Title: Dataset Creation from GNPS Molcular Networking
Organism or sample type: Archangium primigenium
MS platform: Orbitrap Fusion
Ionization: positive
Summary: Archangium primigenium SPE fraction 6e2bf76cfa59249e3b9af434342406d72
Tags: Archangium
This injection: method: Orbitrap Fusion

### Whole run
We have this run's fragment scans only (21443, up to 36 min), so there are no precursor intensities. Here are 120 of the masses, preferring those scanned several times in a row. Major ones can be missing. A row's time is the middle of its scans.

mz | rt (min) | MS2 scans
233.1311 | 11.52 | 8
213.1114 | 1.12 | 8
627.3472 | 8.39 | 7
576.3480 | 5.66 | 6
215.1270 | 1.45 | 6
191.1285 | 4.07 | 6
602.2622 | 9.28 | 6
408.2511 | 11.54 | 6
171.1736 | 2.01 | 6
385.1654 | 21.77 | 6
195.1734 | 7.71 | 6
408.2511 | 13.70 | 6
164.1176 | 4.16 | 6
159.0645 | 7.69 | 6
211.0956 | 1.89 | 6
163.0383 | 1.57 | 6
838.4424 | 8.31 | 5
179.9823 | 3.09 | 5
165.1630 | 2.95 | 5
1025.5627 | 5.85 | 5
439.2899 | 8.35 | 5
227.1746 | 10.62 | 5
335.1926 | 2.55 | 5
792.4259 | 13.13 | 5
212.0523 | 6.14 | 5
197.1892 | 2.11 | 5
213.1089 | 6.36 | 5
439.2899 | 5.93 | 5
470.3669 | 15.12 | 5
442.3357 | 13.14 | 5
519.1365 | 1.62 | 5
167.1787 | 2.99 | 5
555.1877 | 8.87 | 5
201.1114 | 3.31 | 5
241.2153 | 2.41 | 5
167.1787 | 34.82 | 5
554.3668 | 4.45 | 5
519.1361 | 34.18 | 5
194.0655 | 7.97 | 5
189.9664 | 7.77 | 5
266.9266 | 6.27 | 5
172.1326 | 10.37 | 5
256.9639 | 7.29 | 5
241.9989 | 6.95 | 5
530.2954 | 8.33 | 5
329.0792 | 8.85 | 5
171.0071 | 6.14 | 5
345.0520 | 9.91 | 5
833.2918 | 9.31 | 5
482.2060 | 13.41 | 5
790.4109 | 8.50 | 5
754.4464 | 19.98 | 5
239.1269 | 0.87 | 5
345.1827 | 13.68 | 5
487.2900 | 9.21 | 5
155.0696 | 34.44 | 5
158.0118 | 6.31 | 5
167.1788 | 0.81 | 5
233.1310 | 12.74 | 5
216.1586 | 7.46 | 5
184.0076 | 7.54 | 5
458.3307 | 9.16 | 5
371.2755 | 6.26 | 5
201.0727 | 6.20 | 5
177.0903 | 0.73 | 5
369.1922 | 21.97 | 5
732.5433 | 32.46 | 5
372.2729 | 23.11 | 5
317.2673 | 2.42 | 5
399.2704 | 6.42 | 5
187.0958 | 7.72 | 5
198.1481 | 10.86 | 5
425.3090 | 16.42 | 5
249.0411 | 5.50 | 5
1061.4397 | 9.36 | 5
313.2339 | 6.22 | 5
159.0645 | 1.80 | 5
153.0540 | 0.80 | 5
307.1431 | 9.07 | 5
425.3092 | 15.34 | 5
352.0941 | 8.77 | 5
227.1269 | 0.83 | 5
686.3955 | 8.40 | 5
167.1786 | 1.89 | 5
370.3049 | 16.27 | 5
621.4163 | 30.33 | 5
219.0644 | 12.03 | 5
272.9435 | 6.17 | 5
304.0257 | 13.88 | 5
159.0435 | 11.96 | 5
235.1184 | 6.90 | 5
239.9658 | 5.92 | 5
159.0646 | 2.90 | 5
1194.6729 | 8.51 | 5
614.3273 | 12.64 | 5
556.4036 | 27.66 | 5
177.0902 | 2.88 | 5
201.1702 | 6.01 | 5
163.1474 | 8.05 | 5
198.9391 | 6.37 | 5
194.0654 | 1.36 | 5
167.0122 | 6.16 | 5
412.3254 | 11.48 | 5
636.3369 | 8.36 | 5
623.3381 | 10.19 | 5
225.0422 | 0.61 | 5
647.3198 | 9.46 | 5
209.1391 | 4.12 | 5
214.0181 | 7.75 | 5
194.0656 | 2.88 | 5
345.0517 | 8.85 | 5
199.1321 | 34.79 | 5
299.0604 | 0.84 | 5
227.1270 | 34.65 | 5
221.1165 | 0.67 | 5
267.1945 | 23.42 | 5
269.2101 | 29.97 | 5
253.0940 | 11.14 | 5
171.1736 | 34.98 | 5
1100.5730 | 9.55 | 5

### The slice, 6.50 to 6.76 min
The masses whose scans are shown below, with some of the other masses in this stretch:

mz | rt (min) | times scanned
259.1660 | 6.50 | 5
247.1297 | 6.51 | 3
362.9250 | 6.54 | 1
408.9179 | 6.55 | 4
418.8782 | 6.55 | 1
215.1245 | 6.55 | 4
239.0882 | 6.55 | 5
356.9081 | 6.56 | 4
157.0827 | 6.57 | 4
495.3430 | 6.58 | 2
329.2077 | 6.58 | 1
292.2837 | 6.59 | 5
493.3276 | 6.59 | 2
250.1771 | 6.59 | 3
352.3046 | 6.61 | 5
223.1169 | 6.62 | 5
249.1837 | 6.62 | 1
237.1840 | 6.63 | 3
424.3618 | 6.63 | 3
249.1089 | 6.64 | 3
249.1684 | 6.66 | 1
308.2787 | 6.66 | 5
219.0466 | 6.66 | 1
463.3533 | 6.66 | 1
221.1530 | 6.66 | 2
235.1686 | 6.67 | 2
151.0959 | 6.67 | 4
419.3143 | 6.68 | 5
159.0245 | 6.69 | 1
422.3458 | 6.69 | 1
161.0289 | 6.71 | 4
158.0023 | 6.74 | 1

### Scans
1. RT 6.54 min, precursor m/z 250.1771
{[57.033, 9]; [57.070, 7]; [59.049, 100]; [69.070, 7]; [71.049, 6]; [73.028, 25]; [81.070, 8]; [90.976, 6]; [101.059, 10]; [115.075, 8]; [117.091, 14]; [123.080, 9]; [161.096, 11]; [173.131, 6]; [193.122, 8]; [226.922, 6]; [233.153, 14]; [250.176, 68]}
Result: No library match. Formula: undetermined. Low-mass fragments fit 117.091 C6H13O2+, 115.075 C6H11O2+, 101.059 C5H9O2+, 81.070 C6H9+, 73.028 C3H5O2+, 71.049 C4H7O+, 69.070 C5H9+, 59.049 C3H7O+, 57.070 C4H9+, 57.033 C3H5O+.

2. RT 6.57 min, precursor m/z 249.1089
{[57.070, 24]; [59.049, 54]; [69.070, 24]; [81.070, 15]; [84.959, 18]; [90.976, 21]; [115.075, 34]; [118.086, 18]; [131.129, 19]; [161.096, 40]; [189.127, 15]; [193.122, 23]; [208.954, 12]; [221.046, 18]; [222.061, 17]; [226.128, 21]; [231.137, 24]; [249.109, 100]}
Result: Best ion formula, uncertain: C12H18NaO4+. This ion alone may not settle the call. Estimated probability 0.63.
Assigned peaks: 57.070 C4H9+; 59.049 C3H7O+; 69.070 C5H9+; 81.070 C6H9+; 115.075 C6H11O2+; 161.096 C11H13O+; 249.109 C12H18NaO4+ precursor

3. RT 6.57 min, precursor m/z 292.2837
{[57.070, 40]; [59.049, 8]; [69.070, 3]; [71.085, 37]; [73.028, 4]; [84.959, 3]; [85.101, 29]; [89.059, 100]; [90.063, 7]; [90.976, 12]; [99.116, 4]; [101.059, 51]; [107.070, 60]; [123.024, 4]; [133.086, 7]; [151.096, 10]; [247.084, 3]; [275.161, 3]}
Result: C16H38NO3+; most likely C16H34O3 as [M+NH4]+. No structure assigned. Estimated probability 0.98. Class: Organooxygen compounds.
Assigned peaks: 57.070 C4H9+; 59.049 C3H7O+; 71.085 C5H11+; 85.101 C6H13+; 101.059 C5H9O2+; 107.070 C4H11O3+
Possible structures for C16H34O3 [M+NH4]+ (probability): 2-(2-dodecoxyethoxy)ethanol, CCCCCCCCCCCCOCCOCCO, p=0.10; something else, p=0.90

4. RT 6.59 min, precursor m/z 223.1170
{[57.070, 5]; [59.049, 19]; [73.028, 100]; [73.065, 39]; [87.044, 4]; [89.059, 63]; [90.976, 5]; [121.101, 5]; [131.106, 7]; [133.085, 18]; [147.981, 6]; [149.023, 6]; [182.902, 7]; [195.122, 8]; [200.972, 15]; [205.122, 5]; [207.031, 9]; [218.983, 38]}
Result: C9H19O6+; most likely C9H18O6 as [M+H]+. No structure assigned. Estimated probability 0.96.
Assigned peaks: 57.070 C4H9+; 59.049 C3H7O+; 73.028 C3H5O2+; 73.065 C4H9O+; 87.044 C4H7O2+; 89.059 C4H9O2+; 131.106 C7H15O2+ (loss of C2H4O4); 133.085 C6H13O3+ (loss of C3H6O3); 195.122 C8H19O5+ (loss of CO)
Possible structures for C9H18O6 [M+H]+ (probability): 2-[2-[2-(2-hydroxyethoxy)ethoxy]ethoxy]ethyl formate, O=COCCOCCOCCOCCO, p=0.50; something else, p=0.50

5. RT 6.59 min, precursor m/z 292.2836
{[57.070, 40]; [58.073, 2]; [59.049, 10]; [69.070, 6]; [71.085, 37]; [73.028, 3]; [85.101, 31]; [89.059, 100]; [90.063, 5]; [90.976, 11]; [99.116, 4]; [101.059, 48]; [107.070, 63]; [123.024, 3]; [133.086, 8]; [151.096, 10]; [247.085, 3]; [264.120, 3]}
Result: C16H38NO3+; most likely C16H34O3 as [M+NH4]+. No structure assigned. Estimated probability 0.98. Class: Organooxygen compounds.
Assigned peaks: 57.070 C4H9+; 59.049 C3H7O+; 69.070 C5H9+; 71.085 C5H11+; 85.101 C6H13+; 99.116 C7H15+; 101.059 C5H9O2+; 107.070 C4H11O3+
Possible structures for C16H34O3 [M+NH4]+ (probability): 2-(2-dodecoxyethoxy)ethanol, CCCCCCCCCCCCOCCOCCO, p=0.10; something else, p=0.90

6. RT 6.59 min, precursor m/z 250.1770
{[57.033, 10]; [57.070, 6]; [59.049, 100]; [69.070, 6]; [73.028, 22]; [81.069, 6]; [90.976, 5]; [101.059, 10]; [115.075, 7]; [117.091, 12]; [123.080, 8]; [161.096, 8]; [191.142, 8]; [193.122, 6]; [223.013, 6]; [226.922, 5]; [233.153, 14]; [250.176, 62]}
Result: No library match. Formula: undetermined. Low-mass fragments fit 117.091 C6H13O2+, 115.075 C6H11O2+, 101.059 C5H9O2+, 81.069 C6H9+, 73.028 C3H5O2+, 69.070 C5H9+, 59.049 C3H7O+, 57.070 C4H9+, 57.033 C3H5O+.

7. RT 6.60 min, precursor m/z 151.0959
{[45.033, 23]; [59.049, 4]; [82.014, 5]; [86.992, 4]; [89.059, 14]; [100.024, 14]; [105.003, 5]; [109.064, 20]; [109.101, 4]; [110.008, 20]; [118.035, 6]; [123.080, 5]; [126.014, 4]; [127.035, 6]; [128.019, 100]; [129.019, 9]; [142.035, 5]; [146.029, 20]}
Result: Best ion formula, uncertain: C6H15O4+. May be an in-source fragment. Some main peaks are unassigned, so the spectrum may be mixed.

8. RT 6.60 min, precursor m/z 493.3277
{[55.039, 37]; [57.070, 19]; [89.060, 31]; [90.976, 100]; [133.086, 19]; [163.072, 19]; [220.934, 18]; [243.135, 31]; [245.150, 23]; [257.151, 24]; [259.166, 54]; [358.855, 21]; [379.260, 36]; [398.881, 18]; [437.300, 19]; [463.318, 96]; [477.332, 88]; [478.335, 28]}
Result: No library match. Formula: undetermined. Precursor loses CH2O to 463.318. Low-mass fragments fit 133.086 C6H13O3+, 89.060 C4H9O2+, 57.070 C4H9+. Commonly read as 133.086 (polyethylene glycol unit), 89.060 (polyethylene glycol unit), though other structures fit.

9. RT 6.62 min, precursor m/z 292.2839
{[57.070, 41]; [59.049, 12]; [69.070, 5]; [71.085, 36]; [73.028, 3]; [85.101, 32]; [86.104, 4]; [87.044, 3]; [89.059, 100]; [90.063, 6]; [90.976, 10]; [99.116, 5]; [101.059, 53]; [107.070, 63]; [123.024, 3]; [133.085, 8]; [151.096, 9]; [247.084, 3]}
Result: C16H38NO3+; most likely C16H34O3 as [M+NH4]+. No structure assigned. Estimated probability 0.98. Class: Organooxygen compounds.
Assigned peaks: 57.070 C4H9+; 59.049 C3H7O+; 69.070 C5H9+; 71.085 C5H11+; 85.101 C6H13+; 99.116 C7H15+; 101.059 C5H9O2+; 107.070 C4H11O3+
Possible structures for C16H34O3 [M+NH4]+ (probability): 2-(2-dodecoxyethoxy)ethanol, CCCCCCCCCCCCOCCOCCO, p=0.10; something else, p=0.90

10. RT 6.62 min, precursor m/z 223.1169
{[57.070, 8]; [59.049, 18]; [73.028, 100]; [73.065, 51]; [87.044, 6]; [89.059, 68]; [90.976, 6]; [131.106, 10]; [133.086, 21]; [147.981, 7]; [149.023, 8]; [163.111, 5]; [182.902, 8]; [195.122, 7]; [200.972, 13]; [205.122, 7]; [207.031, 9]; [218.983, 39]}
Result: C9H19O6+; most likely C9H18O6 as [M+H]+. No structure assigned. Estimated probability 0.97.
Assigned peaks: 57.070 C4H9+; 59.049 C3H7O+; 73.028 C3H5O2+; 73.065 C4H9O+; 87.044 C4H7O2+; 89.059 C4H9O2+; 131.106 C7H15O2+ (loss of C2H4O4); 133.086 C6H13O3+ (loss of C3H6O3); 195.122 C8H19O5+ (loss of CO)
Possible structures for C9H18O6 [M+H]+ (probability): 2-[2-[2-(2-hydroxyethoxy)ethoxy]ethoxy]ethyl formate, O=COCCOCCOCCOCCO, p=0.50; something else, p=0.50

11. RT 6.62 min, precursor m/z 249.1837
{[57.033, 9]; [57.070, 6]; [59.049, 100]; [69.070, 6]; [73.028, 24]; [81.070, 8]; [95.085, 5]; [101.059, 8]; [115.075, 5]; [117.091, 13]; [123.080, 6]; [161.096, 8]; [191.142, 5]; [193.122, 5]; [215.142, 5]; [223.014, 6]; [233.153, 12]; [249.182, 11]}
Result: Ion formula C16H25O2+; adduct and structure open. Estimated probability 0.97.
Assigned peaks: 57.033 C3H5O+; 57.070 C4H9+; 59.049 C3H7O+; 69.070 C5H9+; 73.028 C3H5O2+; 81.070 C6H9+; 95.085 C7H11+; 101.059 C5H9O2+; 115.075 C6H11O2+; 117.091 C6H13O2+; 123.080 C8H11O+; 161.096 C11H13O+ (loss of C5H12O); 191.142 C13H19O+ (loss of C3H6O); 193.122 C12H17O2+ (loss of C4H8); 215.142 C15H19O+; 233.153 C15H21O2+ (loss of CH4); 249.182 C16H25O2+ precursor

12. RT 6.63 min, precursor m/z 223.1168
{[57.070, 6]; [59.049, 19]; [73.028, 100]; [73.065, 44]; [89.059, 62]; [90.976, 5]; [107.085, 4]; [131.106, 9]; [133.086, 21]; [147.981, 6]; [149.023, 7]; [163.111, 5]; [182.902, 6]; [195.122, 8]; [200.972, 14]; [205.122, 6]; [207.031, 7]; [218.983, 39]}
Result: C9H19O6+; most likely C9H18O6 as [M+H]+. No structure assigned. Estimated probability 0.97.
Assigned peaks: 57.070 C4H9+; 59.049 C3H7O+; 73.028 C3H5O2+; 73.065 C4H9O+; 89.059 C4H9O2+; 107.085 C8H11+; 131.106 C7H15O2+ (loss of C2H4O4); 133.086 C6H13O3+ (loss of C3H6O3); 195.122 C8H19O5+ (loss of CO)
Possible structures for C9H18O6 [M+H]+ (probability): 2-[2-[2-(2-hydroxyethoxy)ethoxy]ethoxy]ethyl formate, O=COCCOCCOCCOCCO, p=0.50; something else, p=0.50

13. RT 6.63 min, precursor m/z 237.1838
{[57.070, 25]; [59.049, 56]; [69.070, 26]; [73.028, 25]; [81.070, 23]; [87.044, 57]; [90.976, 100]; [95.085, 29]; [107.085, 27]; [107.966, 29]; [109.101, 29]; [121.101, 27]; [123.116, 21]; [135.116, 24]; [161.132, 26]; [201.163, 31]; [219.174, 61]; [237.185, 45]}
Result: C15H25O2+; most likely C15H24O2 as [M+H]+. No structure assigned. Estimated probability 0.96.
Assigned peaks: 57.070 C4H9+; 59.049 C3H7O+; 69.070 C5H9+; 73.028 C3H5O2+; 81.070 C6H9+; 87.044 C4H7O2+; 95.085 C7H11+; 107.085 C8H11+; 109.101 C8H13+; 121.101 C9H13+; 123.116 C9H15+; 135.116 C10H15+; 161.132 C12H17+ (loss of C3H8O2); 201.163 C15H21+ (loss of 2 H2O); 219.174 C15H23O+ (loss of H2O); 237.185 C15H25O2+ precursor

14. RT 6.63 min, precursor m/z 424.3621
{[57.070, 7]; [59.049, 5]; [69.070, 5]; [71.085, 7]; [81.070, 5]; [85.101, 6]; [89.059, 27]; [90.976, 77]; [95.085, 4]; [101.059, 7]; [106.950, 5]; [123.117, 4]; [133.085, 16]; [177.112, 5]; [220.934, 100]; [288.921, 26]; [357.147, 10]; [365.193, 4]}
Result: Best ion formula, uncertain: C22H50NO6+. Some main peaks are unassigned, so the spectrum may be mixed.

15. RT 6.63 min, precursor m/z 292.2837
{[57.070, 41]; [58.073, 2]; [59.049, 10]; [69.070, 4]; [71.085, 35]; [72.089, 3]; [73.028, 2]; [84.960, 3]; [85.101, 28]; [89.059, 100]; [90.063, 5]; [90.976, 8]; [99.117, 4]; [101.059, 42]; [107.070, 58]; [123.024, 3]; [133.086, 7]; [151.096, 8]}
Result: C16H38NO3+; most likely C16H34O3 as [M+NH4]+. No structure assigned. Estimated probability 0.98. Class: Organooxygen compounds.
Assigned peaks: 57.070 C4H9+; 59.049 C3H7O+; 71.085 C5H11+; 85.101 C6H13+; 101.059 C5H9O2+; 107.070 C4H11O3+
Possible structures for C16H34O3 [M+NH4]+ (probability): 2-(2-dodecoxyethoxy)ethanol, CCCCCCCCCCCCOCCOCCO, p=0.10; something else, p=0.90

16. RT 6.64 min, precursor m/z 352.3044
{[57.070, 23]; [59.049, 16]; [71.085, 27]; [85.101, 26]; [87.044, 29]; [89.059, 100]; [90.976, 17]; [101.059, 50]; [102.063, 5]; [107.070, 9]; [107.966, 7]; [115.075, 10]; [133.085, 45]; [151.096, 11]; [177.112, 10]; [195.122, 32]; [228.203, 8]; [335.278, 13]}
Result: [M+NH4]+ of C18H38O5; a weak lead is 2-[2-[2-(2-decoxyethoxy)ethoxy]ethoxy]ethanol, CCCCCCCCCCOCCOCCOCCOCCO or something close to it. Estimated probability 0.51. Class: Organooxygen compounds.
Assigned peaks: 57.070 C4H9+; 59.049 C3H7O+; 71.085 C5H11+; 85.101 C6H13+; 87.044 C4H7O2+; 101.059 C5H9O2+; 107.070 C4H11O3+; 115.075 C6H11O2+; 151.096 C6H15O4+; 195.122 C8H19O5+; 335.278 C18H39O5+ (loss of NH3)

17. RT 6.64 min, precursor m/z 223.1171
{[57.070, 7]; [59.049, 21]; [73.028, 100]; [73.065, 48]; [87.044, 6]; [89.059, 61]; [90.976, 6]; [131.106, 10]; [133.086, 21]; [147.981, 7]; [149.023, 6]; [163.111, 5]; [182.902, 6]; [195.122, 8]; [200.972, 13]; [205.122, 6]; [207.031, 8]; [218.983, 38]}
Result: C9H19O6+; most likely C9H18O6 as [M+H]+. No structure assigned. Estimated probability 0.97.
Assigned peaks: 57.070 C4H9+; 59.049 C3H7O+; 73.028 C3H5O2+; 73.065 C4H9O+; 87.044 C4H7O2+; 89.059 C4H9O2+; 131.106 C7H15O2+ (loss of C2H4O4); 133.086 C6H13O3+ (loss of C3H6O3); 195.122 C8H19O5+ (loss of CO)
Possible structures for C9H18O6 [M+H]+ (probability): 2-[2-[2-(2-hydroxyethoxy)ethoxy]ethoxy]ethyl formate, O=COCCOCCOCCOCCO, p=0.50; something else, p=0.50

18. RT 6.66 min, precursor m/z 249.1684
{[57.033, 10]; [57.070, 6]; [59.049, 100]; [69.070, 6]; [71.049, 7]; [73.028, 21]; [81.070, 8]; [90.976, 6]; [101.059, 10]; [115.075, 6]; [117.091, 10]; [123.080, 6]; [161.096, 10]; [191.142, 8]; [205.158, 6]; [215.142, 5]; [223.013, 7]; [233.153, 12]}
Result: Ion formula C12H25O5+; adduct and structure open. Estimated probability 0.97.
Assigned peaks: 57.033 C3H5O+; 57.070 C4H9+; 59.049 C3H7O+; 69.070 C5H9+; 71.049 C4H7O+; 73.028 C3H5O2+; 81.070 C6H9+; 101.059 C5H9O2+; 115.075 C6H11O2+; 117.091 C6H13O2+; 123.080 C8H11O+; 161.096 C11H13O+

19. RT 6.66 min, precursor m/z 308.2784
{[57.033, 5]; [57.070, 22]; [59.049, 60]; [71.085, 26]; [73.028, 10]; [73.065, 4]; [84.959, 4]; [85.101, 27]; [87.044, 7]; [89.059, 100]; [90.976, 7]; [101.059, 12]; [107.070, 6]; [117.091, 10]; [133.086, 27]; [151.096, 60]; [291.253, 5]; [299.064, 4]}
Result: [M+NH4]+ of C16H34O4; a weak lead is 2-[2-(2-decoxyethoxy)ethoxy]ethanol, CCCCCCCCCCOCCOCCOCCO or something close to it. Estimated probability 0.51. Class: Organooxygen compounds.
Assigned peaks: 57.033 C3H5O+; 57.070 C4H9+; 59.049 C3H7O+; 71.085 C5H11+; 73.028 C3H5O2+; 73.065 C4H9O+; 85.101 C6H13+; 87.044 C4H7O2+; 101.059 C5H9O2+; 107.070 C4H11O3+; 117.091 C6H13O2+; 151.096 C6H15O4+; 291.253 C16H35O4+ (loss of NH3)
Possible structures for C16H34O4 [M+NH4]+ (probability): 2-[2-(2-decoxyethoxy)ethoxy]ethanol, CCCCCCCCCCOCCOCCOCCO, p=0.14; something else, p=0.86

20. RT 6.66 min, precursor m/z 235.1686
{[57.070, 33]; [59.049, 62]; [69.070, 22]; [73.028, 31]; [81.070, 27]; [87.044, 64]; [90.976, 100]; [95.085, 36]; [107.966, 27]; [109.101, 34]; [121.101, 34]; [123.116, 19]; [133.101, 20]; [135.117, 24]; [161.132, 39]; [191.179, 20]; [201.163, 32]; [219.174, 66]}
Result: C15H23O2+; most likely C15H22O2 as [M+H]+. No structure assigned. Estimated probability 0.86.
Assigned peaks: 57.070 C4H9+; 59.049 C3H7O+; 69.070 C5H9+; 73.028 C3H5O2+; 81.070 C6H9+; 87.044 C4H7O2+; 95.085 C7H11+; 109.101 C8H13+; 121.101 C9H13+; 123.116 C9H15+; 133.101 C10H13+; 135.117 C10H15+; 161.132 C12H17+ (loss of C3H6O2); 191.179 C14H23+ (loss of CO2)

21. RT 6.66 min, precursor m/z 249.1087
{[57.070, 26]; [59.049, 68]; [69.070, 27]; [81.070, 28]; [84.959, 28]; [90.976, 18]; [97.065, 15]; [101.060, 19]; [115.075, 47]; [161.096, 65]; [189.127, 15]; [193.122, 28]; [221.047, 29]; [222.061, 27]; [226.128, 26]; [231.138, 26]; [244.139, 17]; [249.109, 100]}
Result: Best ion formula, uncertain: C12H18NaO4+. This ion alone may not settle the call. Estimated probability 0.68.
Assigned peaks: 57.070 C4H9+; 59.049 C3H7O+; 69.070 C5H9+; 81.070 C6H9+; 97.065 C6H9O+; 101.060 C5H9O2+; 115.075 C6H11O2+; 161.096 C11H13O+; 249.109 C12H18NaO4+ precursor

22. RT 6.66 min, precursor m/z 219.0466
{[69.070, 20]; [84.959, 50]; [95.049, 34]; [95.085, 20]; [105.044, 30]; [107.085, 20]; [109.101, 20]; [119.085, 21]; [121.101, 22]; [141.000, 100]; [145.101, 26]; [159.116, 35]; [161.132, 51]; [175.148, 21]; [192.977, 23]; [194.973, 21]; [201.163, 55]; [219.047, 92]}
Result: [M+H]+ of C12H10O2S: Diphenylsulfone, O=S(=O)(c1ccccc1)c1ccccc1.

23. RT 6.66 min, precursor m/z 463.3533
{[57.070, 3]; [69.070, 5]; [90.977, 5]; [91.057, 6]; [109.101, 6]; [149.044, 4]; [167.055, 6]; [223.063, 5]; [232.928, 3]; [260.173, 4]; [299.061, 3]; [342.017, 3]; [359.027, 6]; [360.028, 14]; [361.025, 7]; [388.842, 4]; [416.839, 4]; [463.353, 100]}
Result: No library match. Formula: undetermined. Low-mass fragments fit 149.044 C5H9O5+, 109.101 C8H13+, 69.070 C5H9+, 57.070 C4H9+.

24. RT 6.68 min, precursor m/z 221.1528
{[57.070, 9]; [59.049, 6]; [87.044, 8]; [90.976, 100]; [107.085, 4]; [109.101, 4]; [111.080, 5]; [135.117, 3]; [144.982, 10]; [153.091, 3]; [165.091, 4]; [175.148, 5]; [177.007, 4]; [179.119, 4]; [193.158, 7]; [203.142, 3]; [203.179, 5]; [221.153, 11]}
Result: C14H21O2+; most likely C14H20O2 as [M+H]+. No structure assigned. Some main peaks are unassigned, so the spectrum may be mixed.

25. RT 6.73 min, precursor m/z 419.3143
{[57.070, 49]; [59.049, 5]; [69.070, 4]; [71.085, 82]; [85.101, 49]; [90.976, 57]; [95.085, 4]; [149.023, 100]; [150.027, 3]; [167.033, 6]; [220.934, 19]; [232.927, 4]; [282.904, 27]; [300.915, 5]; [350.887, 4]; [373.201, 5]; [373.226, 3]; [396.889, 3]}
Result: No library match. Formula: undetermined. Low-mass fragments fit 85.101 C6H13+, 71.085 C5H11+, 59.049 C3H7O+, 57.070 C4H9+.

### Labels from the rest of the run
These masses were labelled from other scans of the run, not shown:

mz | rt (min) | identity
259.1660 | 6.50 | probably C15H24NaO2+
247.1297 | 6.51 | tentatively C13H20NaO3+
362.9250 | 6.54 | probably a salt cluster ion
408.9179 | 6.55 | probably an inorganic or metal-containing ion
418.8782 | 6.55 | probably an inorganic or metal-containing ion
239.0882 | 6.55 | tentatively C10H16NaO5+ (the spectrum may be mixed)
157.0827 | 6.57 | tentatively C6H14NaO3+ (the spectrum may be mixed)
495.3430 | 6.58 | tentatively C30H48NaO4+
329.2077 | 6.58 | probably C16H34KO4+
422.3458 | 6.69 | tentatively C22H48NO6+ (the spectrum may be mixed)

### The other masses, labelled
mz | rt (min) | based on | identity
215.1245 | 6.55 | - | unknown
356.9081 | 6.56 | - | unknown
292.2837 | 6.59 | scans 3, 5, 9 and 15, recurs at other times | probably C16H34O3 [M+NH4]+ (perhaps background, or a peak's tail)
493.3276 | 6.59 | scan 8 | unknown
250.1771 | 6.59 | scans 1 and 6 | unknown
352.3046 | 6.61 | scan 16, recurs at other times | tentatively 2-[2-[2-(2-decoxyethoxy)ethoxy]ethoxy]ethanol or an isomer, C18H38O5 [M+NH4]+, usually a lab contaminant (perhaps background, or a peak's tail)
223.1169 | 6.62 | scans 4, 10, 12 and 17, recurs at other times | probably C9H18O6 [M+H]+ (perhaps background, or a peak's tail)
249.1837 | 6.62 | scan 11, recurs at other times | C16H25O2+ (perhaps background, or a peak's tail)
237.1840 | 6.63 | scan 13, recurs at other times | probably C15H24O2 [M+H]+ (perhaps background, or a peak's tail)
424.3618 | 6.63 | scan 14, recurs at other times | tentatively C22H50NO6+ (the spectrum may be mixed) (perhaps background, or a peak's tail)
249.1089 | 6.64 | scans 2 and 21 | tentatively C12H18NaO4+
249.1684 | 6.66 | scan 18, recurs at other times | C12H25O5+ (perhaps background, or a peak's tail)
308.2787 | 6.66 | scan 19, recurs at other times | tentatively 2-[2-(2-decoxyethoxy)ethoxy]ethanol or an isomer, C16H34O4 [M+NH4]+, usually a lab contaminant (perhaps background, or a peak's tail)
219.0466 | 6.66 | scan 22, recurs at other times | likely Diphenylsulfone, C12H10O2S [M+H]+, usually a lab contaminant (perhaps background, or a peak's tail)
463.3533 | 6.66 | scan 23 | unknown
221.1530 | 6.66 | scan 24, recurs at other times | probably C14H20O2 [M+H]+ (the spectrum may be mixed) (perhaps background, or a peak's tail)
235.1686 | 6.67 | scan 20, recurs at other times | probably C15H22O2 [M+H]+ (perhaps background, or a peak's tail)
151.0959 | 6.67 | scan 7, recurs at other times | tentatively C6H15O4+ (the spectrum may be mixed) (perhaps background, or a peak's tail)
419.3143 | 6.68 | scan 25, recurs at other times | unknown (perhaps background, or a peak's tail)
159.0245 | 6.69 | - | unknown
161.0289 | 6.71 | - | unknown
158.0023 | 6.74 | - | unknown